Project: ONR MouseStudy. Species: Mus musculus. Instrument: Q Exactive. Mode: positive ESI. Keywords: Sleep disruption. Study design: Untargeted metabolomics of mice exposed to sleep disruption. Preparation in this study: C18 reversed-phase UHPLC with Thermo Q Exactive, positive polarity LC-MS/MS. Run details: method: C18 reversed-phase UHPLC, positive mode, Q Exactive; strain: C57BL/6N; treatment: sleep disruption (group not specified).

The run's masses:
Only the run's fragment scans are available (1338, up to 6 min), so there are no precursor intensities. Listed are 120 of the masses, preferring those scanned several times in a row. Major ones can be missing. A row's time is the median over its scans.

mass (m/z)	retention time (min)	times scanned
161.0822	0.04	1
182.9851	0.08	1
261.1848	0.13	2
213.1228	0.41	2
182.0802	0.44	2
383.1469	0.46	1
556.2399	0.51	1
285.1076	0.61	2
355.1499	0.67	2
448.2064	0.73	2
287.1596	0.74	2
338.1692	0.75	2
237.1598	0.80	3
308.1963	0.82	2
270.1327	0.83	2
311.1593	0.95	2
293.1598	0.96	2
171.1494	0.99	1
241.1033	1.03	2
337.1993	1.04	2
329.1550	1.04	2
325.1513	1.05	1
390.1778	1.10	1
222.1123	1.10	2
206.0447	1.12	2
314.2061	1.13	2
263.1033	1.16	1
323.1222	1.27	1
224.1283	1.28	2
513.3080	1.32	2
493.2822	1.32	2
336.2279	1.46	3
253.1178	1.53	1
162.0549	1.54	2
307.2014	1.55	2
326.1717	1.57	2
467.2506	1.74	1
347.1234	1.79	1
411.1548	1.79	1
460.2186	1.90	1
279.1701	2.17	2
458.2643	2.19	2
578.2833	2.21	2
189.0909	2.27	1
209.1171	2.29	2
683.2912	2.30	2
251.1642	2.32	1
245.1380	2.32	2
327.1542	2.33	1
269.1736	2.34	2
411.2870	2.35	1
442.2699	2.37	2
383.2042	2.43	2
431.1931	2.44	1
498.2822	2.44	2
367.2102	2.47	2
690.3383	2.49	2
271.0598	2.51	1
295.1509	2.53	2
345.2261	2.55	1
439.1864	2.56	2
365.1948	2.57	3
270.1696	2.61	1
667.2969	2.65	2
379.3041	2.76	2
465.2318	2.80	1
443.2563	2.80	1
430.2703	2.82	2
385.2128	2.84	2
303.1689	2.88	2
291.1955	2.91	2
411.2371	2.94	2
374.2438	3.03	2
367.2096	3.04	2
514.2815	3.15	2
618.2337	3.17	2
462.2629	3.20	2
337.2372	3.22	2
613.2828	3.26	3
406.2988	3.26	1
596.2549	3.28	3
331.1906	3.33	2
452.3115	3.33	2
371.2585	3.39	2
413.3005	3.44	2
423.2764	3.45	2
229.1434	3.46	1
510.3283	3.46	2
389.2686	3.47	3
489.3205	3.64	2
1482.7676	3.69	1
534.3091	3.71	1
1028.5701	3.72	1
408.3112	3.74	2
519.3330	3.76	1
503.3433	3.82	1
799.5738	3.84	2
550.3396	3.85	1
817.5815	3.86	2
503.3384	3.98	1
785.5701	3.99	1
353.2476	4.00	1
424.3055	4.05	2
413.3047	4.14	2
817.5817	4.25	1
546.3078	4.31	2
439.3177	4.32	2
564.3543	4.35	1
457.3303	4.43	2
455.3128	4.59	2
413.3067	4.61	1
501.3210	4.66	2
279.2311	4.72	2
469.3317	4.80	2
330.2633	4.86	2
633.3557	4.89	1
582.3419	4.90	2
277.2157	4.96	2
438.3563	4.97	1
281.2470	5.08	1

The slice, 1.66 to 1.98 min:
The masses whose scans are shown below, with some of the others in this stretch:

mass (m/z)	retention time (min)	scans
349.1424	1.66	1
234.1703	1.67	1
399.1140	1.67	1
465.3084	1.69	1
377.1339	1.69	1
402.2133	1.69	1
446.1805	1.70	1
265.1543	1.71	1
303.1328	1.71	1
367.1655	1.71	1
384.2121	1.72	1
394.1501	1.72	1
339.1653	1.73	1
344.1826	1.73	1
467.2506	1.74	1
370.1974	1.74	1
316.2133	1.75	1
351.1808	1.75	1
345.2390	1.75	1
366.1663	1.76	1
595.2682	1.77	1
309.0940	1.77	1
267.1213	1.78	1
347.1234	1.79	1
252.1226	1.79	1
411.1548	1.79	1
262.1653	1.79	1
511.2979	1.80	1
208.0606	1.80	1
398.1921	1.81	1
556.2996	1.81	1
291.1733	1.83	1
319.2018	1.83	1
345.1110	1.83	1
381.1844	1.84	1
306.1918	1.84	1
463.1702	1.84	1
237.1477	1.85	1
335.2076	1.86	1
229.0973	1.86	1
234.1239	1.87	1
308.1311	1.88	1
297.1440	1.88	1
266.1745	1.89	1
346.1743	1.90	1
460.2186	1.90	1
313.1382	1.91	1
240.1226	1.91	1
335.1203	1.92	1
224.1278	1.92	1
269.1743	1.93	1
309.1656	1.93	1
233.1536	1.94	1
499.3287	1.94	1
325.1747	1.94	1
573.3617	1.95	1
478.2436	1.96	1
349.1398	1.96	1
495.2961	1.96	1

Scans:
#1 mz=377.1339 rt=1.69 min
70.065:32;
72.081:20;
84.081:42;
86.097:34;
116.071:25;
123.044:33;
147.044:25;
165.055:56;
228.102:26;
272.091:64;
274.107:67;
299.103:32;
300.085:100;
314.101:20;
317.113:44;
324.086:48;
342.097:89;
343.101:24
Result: Mass differences fit H2O + NH3 to 342.097, C2H4O2 to 317.113. By mass alone: 116.071 C5H10NO2+, 86.097 C5H12N+, 84.081 C5H10N+, 72.081 C4H10N+, 70.065 C4H8N+. Commonly read as 86.097 (leucine or isoleucine immonium), 84.081 (lysine or pipecolate immonium), 70.065 (proline immonium), though other structures fit. Tentative formulas, best first: C18H21N2O7+ 0.34.

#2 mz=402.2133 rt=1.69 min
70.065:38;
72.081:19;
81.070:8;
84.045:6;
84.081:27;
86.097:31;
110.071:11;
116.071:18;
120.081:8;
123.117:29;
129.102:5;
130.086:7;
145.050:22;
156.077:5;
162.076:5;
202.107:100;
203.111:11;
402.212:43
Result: Ion C19H32NO8+, likely [M+H]+ of C19H31NO8; structure open. Class: Carboxylic acids and derivatives. A better scan would help confirm this.
Annotated peaks: 70.065 = C4H8N+; 72.081 = C4H10N+; 81.070 = C6H9+; 84.045 = C4H6NO+; 84.081 = C5H10N+; 86.097 = C5H12N+; 116.071 = C5H10NO2+; 120.081 = C8H10N+; 123.117 = C9H15+; 130.086 = C6H12NO2+; 145.050 = C6H9O4+; 162.076 = C6H12NO4+; 202.107 = C9H16NO4+; 402.212 = C19H32NO8+ (precursor)
Possible structures for C19H31NO8 [M+H]+ (probability): CC1(C)CC(OC(=O)CCC(=O)O)CC(C)(C)N1CCOC(=O)CCC(=O)O (in silico) 18%; none of these 82%

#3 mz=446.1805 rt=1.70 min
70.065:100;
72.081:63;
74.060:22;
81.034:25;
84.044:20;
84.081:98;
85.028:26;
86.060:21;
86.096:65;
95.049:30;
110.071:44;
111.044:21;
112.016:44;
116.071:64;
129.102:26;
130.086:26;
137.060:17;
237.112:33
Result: Elutes with scan 2, and the two masses fit one molecule, C19H31NO8, as [M+H]+ there and [M+2Na-H]+ here. Without that clue: By mass alone: 116.071 C5H10NO2+, 86.096 C5H12N+, 86.060 C4H8NO+, 85.028 C4H5O2+, 84.081 C5H10N+, 84.044 C4H6NO+, 74.060 C3H8NO+, 72.081 C4H10N+, 70.065 C4H8N+. Commonly read as 86.096 (leucine or isoleucine immonium), 84.081 (lysine or pipecolate immonium), 84.044 (glutamate or glutamine fragment), though other structures fit.

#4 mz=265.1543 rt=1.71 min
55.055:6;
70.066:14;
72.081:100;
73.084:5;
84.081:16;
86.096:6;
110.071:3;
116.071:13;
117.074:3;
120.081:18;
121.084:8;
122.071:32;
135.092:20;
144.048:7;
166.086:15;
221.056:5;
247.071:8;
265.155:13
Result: Likely Valylphenylalanine, CC(C)C(N)C(=O)NC(Cc1ccccc1)C(=O)O or a close isomer (C14H20N2O3, [M+H]+).
Annotated peaks: 55.055 = C4H7+; 70.066 = C4H8N+ (loss of C10H13NO3); 72.081 = C4H10N+ (loss of C10H11NO3); 84.081 = C5H10N+ (loss of C9H11NO3); 86.096 = C5H12N+ (loss of C9H9NO3); 116.071 = C5H10NO2+ (loss of C9H11NO); 120.081 = C8H10N+ (loss of C6H11NO3); 135.092 = C8H11N2+ (loss of C6H10O3); 166.086 = C9H12NO2+ (loss of C5H9NO); 265.155 = C14H21N2O3+ (precursor)

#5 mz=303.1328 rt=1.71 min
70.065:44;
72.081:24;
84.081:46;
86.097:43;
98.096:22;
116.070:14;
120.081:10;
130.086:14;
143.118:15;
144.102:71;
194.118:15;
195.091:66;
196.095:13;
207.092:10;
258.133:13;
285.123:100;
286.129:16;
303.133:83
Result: Tentative composition C16H19N2O4+. A better scan would help confirm this.
Annotated peaks: 70.065 = C4H8N+; 72.081 = C4H10N+; 84.081 = C5H10N+; 86.097 = C5H12N+; 98.096 = C6H12N+; 116.070 = C5H10NO2+ (loss of C11H9NO2); 120.081 = C8H10N+ (loss of C8H9NO4); 130.086 = C6H12NO2+ (loss of C10H7NO2); 144.102 = C7H14NO2+ (loss of C9H5NO2); 194.118 = C11H16NO2+ (loss of C5H3NO2); 195.091 = C13H11N2+ (loss of C3H8O4); 207.092 = C14H11N2+; 285.123 = C16H17N2O3+ (loss of H2O); 286.129 = C16H18N2O3+•; 303.133 = C16H19N2O4+ (precursor)

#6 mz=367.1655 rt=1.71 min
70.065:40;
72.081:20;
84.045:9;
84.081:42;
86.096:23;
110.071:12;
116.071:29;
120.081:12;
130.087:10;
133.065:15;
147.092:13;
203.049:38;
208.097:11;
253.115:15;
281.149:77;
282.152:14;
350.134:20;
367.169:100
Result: By mass alone: 147.092 C9H11N2+, 130.087 C6H12NO2+, 120.081 C8H10N+, 116.071 C5H10NO2+, 86.096 C5H12N+, 84.081 C5H10N+, 84.045 C4H6NO+, 72.081 C4H10N+, 70.065 C4H8N+. Commonly read as 120.081 (phenylalanine immonium), 86.096 (leucine or isoleucine immonium), 84.081 (lysine or pipecolate immonium), though other structures fit.

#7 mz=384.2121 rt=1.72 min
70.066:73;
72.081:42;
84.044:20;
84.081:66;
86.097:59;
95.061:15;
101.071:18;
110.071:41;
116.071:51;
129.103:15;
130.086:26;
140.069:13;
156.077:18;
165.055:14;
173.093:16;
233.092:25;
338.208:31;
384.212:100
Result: Tentatively CCCNC(=O)C1OC1C(=O)NC(C(=O)N1CCCC1C(=O)O)C(C)CC or a related isomer (C18H29N3O6, [M+H]+).
Annotated peaks: 70.066 = C4H8N+; 72.081 = C4H10N+; 84.044 = C4H6NO+; 84.081 = C5H10N+; 86.097 = C5H12N+; 95.061 = C5H7N2+; 101.071 = C4H9N2O+; 110.071 = C5H8N3+; 116.071 = C5H10NO2+; 129.103 = C6H13N2O+; 130.086 = C6H12NO2+; 156.077 = C6H10N3O2+; 165.055 = C9H9O3+; 173.093 = C7H13N2O3+; 338.208 = C17H28N3O4+ (loss of CH2O2); 384.212 = C18H30N3O6+ (precursor)
Possible structures for C18H29N3O6 [M+H]+ (probability): CCCNC(=O)C1OC1C(=O)NC(C(=O)N1CCCC1C(=O)O)C(C)CC 46%; none of these 54%

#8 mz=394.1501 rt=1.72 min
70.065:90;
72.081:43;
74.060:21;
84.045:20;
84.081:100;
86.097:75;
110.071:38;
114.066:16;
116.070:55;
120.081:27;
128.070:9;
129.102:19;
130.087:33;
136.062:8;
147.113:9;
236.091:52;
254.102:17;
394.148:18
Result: By mass alone: 147.113 C6H15N2O2+, 130.087 C6H12NO2+, 120.081 C8H10N+, 116.070 C5H10NO2+, 86.097 C5H12N+, 84.081 C5H10N+, 84.045 C4H6NO+, 74.060 C3H8NO+, 72.081 C4H10N+, 70.065 C4H8N+. Commonly read as 120.081 (phenylalanine immonium), 86.097 (leucine or isoleucine immonium), 84.081 (lysine or pipecolate immonium), though other structures fit. Tentative formulas, best first: C20H20N5O4+ 0.13.

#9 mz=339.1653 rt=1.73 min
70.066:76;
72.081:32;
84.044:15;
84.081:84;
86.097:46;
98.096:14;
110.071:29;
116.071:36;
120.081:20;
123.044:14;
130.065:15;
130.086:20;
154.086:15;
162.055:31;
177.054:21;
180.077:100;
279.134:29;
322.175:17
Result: Tentative composition C18H24N2NaO3+. Another ion of the same compound would help confirm this.
Annotated peaks: 70.066 = C4H8N+; 72.081 = C4H10N+; 84.044 = C4H6NO+; 84.081 = C5H10N+; 86.097 = C5H12N+; 98.096 = C6H12N+; 116.071 = C5H10NO2+; 120.081 = C8H10N+; 123.044 = C7H7O2+; 130.065 = C9H8N+; 130.086 = C6H12NO2+; 154.086 = C8H12NO2+ (loss of C10H12NNaO); 162.055 = C9H8NO2+ (loss of C9H16NNaO); 177.054 = C10H9O3+ (loss of C8H15N2Na)

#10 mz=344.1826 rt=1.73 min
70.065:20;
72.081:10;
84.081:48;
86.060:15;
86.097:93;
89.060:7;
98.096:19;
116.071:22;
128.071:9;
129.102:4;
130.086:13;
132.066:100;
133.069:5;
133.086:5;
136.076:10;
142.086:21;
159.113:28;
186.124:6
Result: Ion C15H26N3O6+, likely [M+H]+ of C15H25N3O6; structure open. A better scan would help confirm this.
Annotated peaks: 70.065 = C4H8N+; 72.081 = C4H10N+; 84.081 = C5H10N+; 86.060 = C4H8NO+; 86.097 = C5H12N+; 89.060 = C4H9O2+; 98.096 = C6H12N+; 116.071 = C5H10NO2+; 128.071 = C6H10NO2+; 129.102 = C6H13N2O+; 130.086 = C6H12NO2+; 132.066 = C5H10NO3+; 136.076 = C8H10NO+; 142.086 = C7H12NO2+; 159.113 = C7H15N2O2+ (loss of C8H11NO4); 186.124 = C8H16N3O2+ (loss of C7H10O4)

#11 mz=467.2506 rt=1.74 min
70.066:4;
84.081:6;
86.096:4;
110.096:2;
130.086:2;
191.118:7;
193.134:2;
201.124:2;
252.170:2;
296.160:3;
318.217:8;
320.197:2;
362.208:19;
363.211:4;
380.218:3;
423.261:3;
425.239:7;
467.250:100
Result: Tentative composition C22H35N4O7+.
Annotated peaks: 70.066 = C4H8N+; 84.081 = C5H10N+; 86.096 = C5H12N+; 110.096 = C7H12N+; 130.086 = C6H12NO2+; 191.118 = C11H15N2O+; 193.134 = C11H17N2O+; 201.124 = C9H17N2O3+; 252.170 = C13H22N3O2+; 296.160 = C14H22N3O4+ (loss of C8H13NO3); 318.217 = C18H28N3O2+ (loss of C4H7NO5); 320.197 = C17H26N3O3+ (loss of C5H9NO4); 362.208 = C19H28N3O4+ (loss of C3H7NO3); 380.218 = C19H30N3O5+ (loss of C3H5NO2); 423.261 = C21H35N4O5+ (loss of CO2); 425.239 = C20H33N4O6+ (loss of C2H2O); 467.250 = C22H35N4O7+ (precursor)
Possible structures for C22H34N4O7 [M+H]+ (probability): CC(=O)NC(CCCCN=c1ccn(CCCCC(NC(C)=O)C(=O)O)c(C)c1O)C(=O)O 23%; none of these 77%

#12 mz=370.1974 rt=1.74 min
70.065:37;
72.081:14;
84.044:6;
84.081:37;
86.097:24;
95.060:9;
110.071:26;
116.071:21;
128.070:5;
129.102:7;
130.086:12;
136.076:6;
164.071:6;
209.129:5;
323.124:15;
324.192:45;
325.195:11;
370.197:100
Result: Ion C17H28N3O6+, likely [M+H]+ of C17H27N3O6; structure open. A better scan would help confirm this.
Annotated peaks: 70.065 = C4H8N+; 72.081 = C4H10N+; 84.044 = C4H6NO+; 84.081 = C5H10N+; 86.097 = C5H12N+; 95.060 = C5H7N2+; 110.071 = C5H8N3+; 116.071 = C5H10NO2+; 128.070 = C6H10NO2+; 129.102 = C6H13N2O+; 130.086 = C6H12NO2+; 136.076 = C8H10NO+; 164.071 = C9H10NO2+; 209.129 = C11H17N2O2+ (loss of C6H11NO4); 324.192 = C16H26N3O4+ (loss of CH2O2); 370.197 = C17H28N3O6+ (precursor)
Possible structures for C17H27N3O6 [M+H]+ (probability): O=C(O)CCCCCCCCC(O)C(=O)NC(Cc1cnc[nH]1)C(=O)O (in silico) 6%; O=C(O)CCCCCCCC(O)CC(=O)NC(Cc1cnc[nH]1)C(=O)O (in silico) 4%; none of these 90%

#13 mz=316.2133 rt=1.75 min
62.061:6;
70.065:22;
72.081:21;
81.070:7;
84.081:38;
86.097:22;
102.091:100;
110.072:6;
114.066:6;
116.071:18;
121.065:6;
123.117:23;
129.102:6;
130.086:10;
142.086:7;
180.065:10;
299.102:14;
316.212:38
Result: Tentative composition C16H30NO5+. A better scan would help confirm this.
Annotated peaks: 62.061 = C2H8NO+; 70.065 = C4H8N+; 72.081 = C4H10N+; 81.070 = C6H9+; 84.081 = C5H10N+; 86.097 = C5H12N+; 102.091 = C5H12NO+; 116.071 = C5H10NO2+; 121.065 = C8H9O+; 123.117 = C9H15+ (loss of C7H15NO5); 130.086 = C6H12NO2+ (loss of C10H18O3); 142.086 = C7H12NO2+ (loss of C9H18O3); 316.212 = C16H30NO5+ (precursor)

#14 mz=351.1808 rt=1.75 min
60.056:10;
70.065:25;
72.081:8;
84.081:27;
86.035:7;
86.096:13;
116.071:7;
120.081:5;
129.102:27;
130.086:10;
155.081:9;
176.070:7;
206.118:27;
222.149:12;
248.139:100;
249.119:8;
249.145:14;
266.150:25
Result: By mass alone: 116.071 C5H10NO2+, 86.096 C5H12N+, 84.081 C5H10N+, 72.081 C4H10N+, 70.065 C4H8N+. Commonly read as 84.081 (lysine or pipecolate immonium), 70.065 (proline immonium), though other structures fit. Tentative formulas, best first: C20H23N4O2+ 0.11.

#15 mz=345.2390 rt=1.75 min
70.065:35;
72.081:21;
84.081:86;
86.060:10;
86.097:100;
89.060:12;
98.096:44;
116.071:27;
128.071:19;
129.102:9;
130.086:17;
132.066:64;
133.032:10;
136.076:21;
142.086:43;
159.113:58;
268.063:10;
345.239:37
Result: By mass alone: 132.066 C5H10NO3+, 116.071 C5H10NO2+, 98.096 C6H12N+, 89.060 C4H9O2+, 86.097 C5H12N+, 86.060 C4H8NO+, 84.081 C5H10N+, 72.081 C4H10N+, 70.065 C4H8N+. Commonly read as 86.097 (leucine or isoleucine immonium), 84.081 (lysine or pipecolate immonium), 70.065 (proline immonium), though other structures fit. Tentative formulas, best first: C17H33N2O5+ 0.24.

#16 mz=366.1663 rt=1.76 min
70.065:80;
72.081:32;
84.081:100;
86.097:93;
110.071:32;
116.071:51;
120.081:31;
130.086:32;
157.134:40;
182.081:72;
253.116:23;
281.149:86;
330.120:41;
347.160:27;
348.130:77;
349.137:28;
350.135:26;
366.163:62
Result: Elutes with scan 10, and the two masses fit one molecule, C15H25N3O6, as [M+H]+ there and [M+Na]+ here. From this scan alone: Ion C17H24N3O6+, likely [M+H]+ of C17H23N3O6; structure open.
Annotated peaks: 70.065 = C4H8N+; 72.081 = C4H10N+; 84.081 = C5H10N+; 86.097 = C5H12N+; 110.071 = C5H8N3+; 116.071 = C5H10NO2+; 120.081 = C8H10N+; 130.086 = C6H12NO2+; 157.134 = C8H17N2O+; 182.081 = C9H12NO3+ (loss of C8H12N2O3); 281.149 = C14H21N2O4+ (loss of C3H3NO2); 330.120 = C17H18N2O5+•; 348.130 = C17H20N2O6+•; 366.163 = C17H24N3O6+ (precursor)

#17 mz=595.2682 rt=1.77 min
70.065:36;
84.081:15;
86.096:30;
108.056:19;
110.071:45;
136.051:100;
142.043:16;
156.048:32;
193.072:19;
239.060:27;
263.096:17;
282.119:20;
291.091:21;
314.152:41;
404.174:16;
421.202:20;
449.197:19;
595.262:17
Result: By mass alone: 86.096 C5H12N+, 84.081 C5H10N+, 70.065 C4H8N+. Commonly read as 86.096 (leucine or isoleucine immonium), 70.065 (proline immonium), though other structures fit.

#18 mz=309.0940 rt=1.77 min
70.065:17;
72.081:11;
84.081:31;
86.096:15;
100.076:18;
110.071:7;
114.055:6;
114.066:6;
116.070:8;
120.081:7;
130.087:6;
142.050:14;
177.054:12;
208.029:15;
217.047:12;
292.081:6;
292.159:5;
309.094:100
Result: By mass alone: 142.050 C6H8NO3+, 120.081 C8H10N+, 116.070 C5H10NO2+, 114.055 C5H8NO2+, 110.071 C5H8N3+, 86.096 C5H12N+, 84.081 C5H10N+, 72.081 C4H10N+, 70.065 C4H8N+. Commonly read as 120.081 (phenylalanine immonium), 110.071 (histidine immonium), 86.096 (leucine or isoleucine immonium), though other structures fit. Tentative formulas, best first: C11H13N6O5+ 0.24.

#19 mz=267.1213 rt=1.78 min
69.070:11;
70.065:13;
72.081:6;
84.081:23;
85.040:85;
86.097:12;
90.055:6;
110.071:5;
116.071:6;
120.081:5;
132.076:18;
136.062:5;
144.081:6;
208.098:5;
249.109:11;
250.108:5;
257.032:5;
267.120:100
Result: By mass alone: 144.081 C10H10N+, 120.081 C8H10N+, 116.071 C5H10NO2+, 90.055 C3H8NO2+, 86.097 C5H12N+, 85.040 C3H5N2O+, 84.081 C5H10N+, 72.081 C4H10N+, 70.065 C4H8N+, 69.070 C5H9+. Commonly read as 84.081 (lysine or pipecolate immonium), 70.065 (proline immonium), though other structures fit. Tentative formulas, best first: C10H15N6O3+ 0.30.

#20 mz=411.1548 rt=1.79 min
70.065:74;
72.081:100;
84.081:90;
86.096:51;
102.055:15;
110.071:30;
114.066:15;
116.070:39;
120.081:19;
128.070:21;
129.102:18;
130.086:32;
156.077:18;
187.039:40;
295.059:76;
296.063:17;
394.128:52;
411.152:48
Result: Mass differences fit NH3 to 394.128. By mass alone: 120.081 C8H10N+, 116.070 C5H10NO2+, 102.055 C4H8NO2+, 86.096 C5H12N+, 84.081 C5H10N+, 72.081 C4H10N+, 70.065 C4H8N+. Commonly read as 120.081 (phenylalanine immonium), 86.096 (leucine or isoleucine immonium), 84.081 (lysine or pipecolate immonium), though other structures fit. Tentative formulas, best first: C14H27N4O8S+ 0.46.

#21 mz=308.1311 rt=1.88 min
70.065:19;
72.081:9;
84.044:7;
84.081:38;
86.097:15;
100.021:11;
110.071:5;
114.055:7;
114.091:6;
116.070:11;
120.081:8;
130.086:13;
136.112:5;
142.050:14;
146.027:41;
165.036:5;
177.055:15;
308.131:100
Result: Formula C16H21NO3S ([M+H]+), rings plus double bonds: 7. No structure assigned.
Annotated peaks: 70.065 = C4H8N+; 72.081 = C4H10N+; 84.044 = C4H6NO+; 84.081 = C5H10N+; 86.097 = C5H12N+; 100.021 = C4H6NS+; 114.055 = C5H8NO2+ (loss of C11H14OS); 114.091 = C6H12NO+ (loss of C10H10O2S); 116.070 = C5H10NO2+ (loss of C11H12OS); 120.081 = C8H10N+ (loss of C8H12O3S); 130.086 = C6H12NO2+ (loss of C10H10OS); 136.112 = C9H14N+ (loss of C7H8O3S); 142.050 = C6H8NO3+ (loss of C10H14S); 146.027 = C5H8NO2S+ (loss of C11H14O); 165.036 = C9H9OS+ (loss of C7H13NO2); 177.055 = C10H9O3+ (loss of C6H13NS); 308.131 = C16H22NO3S+ (precursor)

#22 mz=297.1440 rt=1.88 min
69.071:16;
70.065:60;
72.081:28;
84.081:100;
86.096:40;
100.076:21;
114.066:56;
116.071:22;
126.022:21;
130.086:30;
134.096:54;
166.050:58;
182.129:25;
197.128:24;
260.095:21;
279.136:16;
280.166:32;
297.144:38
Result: Ion C14H21N2O5+, likely [M+H]+ of C14H20N2O5; structure open.
Annotated peaks: 69.071 = C5H9+; 70.065 = C4H8N+; 72.081 = C4H10N+; 84.081 = C5H10N+; 86.096 = C5H12N+; 100.076 = C5H10NO+ (loss of C9H11NO4); 116.071 = C5H10NO2+ (loss of C9H11NO3); 130.086 = C6H12NO2+ (loss of C8H9NO3); 134.096 = C9H12N+ (loss of C5H9NO5); 166.050 = C8H8NO3+ (loss of C6H13NO2); 197.128 = C10H17N2O2+ (loss of C4H4O3); 297.144 = C14H21N2O5+ (precursor)

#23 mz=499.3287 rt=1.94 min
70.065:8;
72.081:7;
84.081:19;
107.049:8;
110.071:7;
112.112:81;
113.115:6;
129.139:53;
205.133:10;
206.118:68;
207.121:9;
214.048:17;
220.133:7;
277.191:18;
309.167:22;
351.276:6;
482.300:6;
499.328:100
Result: Ion C28H43N4O4+, likely [M+H]+ of C28H42N4O4; structure open.
Annotated peaks: 70.065 = C4H8N+; 72.081 = C4H10N+; 84.081 = C5H10N+; 107.049 = C7H7O+; 110.071 = C5H8N3+; 112.112 = C7H14N+; 129.139 = C7H17N2+; 205.133 = C12H17N2O+; 206.118 = C12H16NO2+; 214.048 = C10H6N4O2+•; 220.133 = C13H18NO2+; 277.191 = C16H25N2O2+; 309.167 = C15H23N3O4+•; 351.276 = C19H35N4O2+ (loss of C9H8O2); 482.300 = C28H40N3O4+ (loss of NH3); 499.328 = C28H43N4O4+ (precursor)
Possible structures for C28H42N4O4 [M+H]+ (probability): O=C(CCc1ccccc1O)NCCCNCCCCNCCCNC(=O)CCc1ccccc1O 21%; NCCCNCCCCN(CCCNC(=O)CCc1ccc(O)cc1)C(=O)CCc1ccc(O)cc1 (in silico) 3%; none of these 76%

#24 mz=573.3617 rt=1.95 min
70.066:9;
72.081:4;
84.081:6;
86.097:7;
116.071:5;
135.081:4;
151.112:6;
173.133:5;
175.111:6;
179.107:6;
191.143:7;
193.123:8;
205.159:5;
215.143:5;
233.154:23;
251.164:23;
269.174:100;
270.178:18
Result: Ion formula C30H53O10+; adduct and structure open.
Annotated peaks: 151.112 = C10H15O+; 173.133 = C13H17+; 175.111 = C12H15O+; 179.107 = C11H15O2+; 191.143 = C13H19O+; 193.123 = C12H17O2+; 205.159 = C14H21O+; 215.143 = C15H19O+; 233.154 = C15H21O2+; 251.164 = C15H23O3+; 269.174 = C15H25O4+

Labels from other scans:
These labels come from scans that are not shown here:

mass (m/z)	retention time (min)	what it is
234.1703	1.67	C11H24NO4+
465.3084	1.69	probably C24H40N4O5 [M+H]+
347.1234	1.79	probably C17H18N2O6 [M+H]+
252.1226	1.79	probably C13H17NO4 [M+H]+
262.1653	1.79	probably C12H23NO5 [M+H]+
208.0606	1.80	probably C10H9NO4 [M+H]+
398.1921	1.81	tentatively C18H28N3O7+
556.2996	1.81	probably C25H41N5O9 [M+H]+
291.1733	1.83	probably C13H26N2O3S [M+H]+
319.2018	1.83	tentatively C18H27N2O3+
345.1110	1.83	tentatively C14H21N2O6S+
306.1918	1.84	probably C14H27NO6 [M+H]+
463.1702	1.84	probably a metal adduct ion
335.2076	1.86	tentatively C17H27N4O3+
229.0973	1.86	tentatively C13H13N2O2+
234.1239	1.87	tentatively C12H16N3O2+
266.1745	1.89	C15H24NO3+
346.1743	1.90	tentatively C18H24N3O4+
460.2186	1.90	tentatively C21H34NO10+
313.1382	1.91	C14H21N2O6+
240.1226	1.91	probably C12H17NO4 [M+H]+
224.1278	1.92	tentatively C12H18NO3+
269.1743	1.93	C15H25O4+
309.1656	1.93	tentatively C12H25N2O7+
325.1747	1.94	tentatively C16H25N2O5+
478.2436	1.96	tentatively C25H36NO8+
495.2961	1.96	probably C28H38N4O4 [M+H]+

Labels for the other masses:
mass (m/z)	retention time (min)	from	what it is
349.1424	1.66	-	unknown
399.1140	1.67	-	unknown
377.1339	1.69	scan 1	unknown
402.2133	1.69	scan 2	probably C19H31NO8 [M+H]+
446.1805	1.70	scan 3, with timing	probably [M+2Na-H]+ of the molecule that gives 402.2133 (C19H31NO8)
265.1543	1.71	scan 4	likely Valylphenylalanine or an isomer, C14H20N2O3 [M+H]+
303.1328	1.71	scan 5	tentatively C16H19N2O4+
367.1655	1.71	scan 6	unknown
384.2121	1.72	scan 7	tentatively CCCNC(=O)C1OC1C(=O)NC(C(=O)N1CCCC1C(=O)O)C(C)CC or an isomer, C18H29N3O6 [M+H]+
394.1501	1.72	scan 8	unknown
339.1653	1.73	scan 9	tentatively C18H24N2NaO3+
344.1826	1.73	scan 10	probably C15H25N3O6 [M+H]+
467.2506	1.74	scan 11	tentatively C22H35N4O7+
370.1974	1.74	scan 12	probably C17H27N3O6 [M+H]+
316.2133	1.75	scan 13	tentatively C16H30NO5+
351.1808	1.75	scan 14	unknown
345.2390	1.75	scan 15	unknown
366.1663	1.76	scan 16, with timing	probably C17H23N3O6 [M+H]+, though it may just be [M+Na]+ of the molecule that gives 344.1826 (C15H25N3O6)
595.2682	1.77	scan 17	unknown
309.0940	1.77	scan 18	unknown
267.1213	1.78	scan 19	unknown
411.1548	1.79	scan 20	unknown
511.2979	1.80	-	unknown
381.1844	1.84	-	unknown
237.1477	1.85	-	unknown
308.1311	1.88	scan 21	probably C16H21NO3S [M+H]+
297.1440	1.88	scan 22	probably C14H20N2O5 [M+H]+
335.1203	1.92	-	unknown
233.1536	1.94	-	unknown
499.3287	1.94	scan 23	probably C28H42N4O4 [M+H]+
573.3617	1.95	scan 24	C30H53O10+
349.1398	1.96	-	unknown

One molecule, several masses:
- At 1.69 min, 2 masses probably come from one molecule, C19H31NO8: 402.2133 [M+H]+ and 446.1805 [M+2Na-H]+.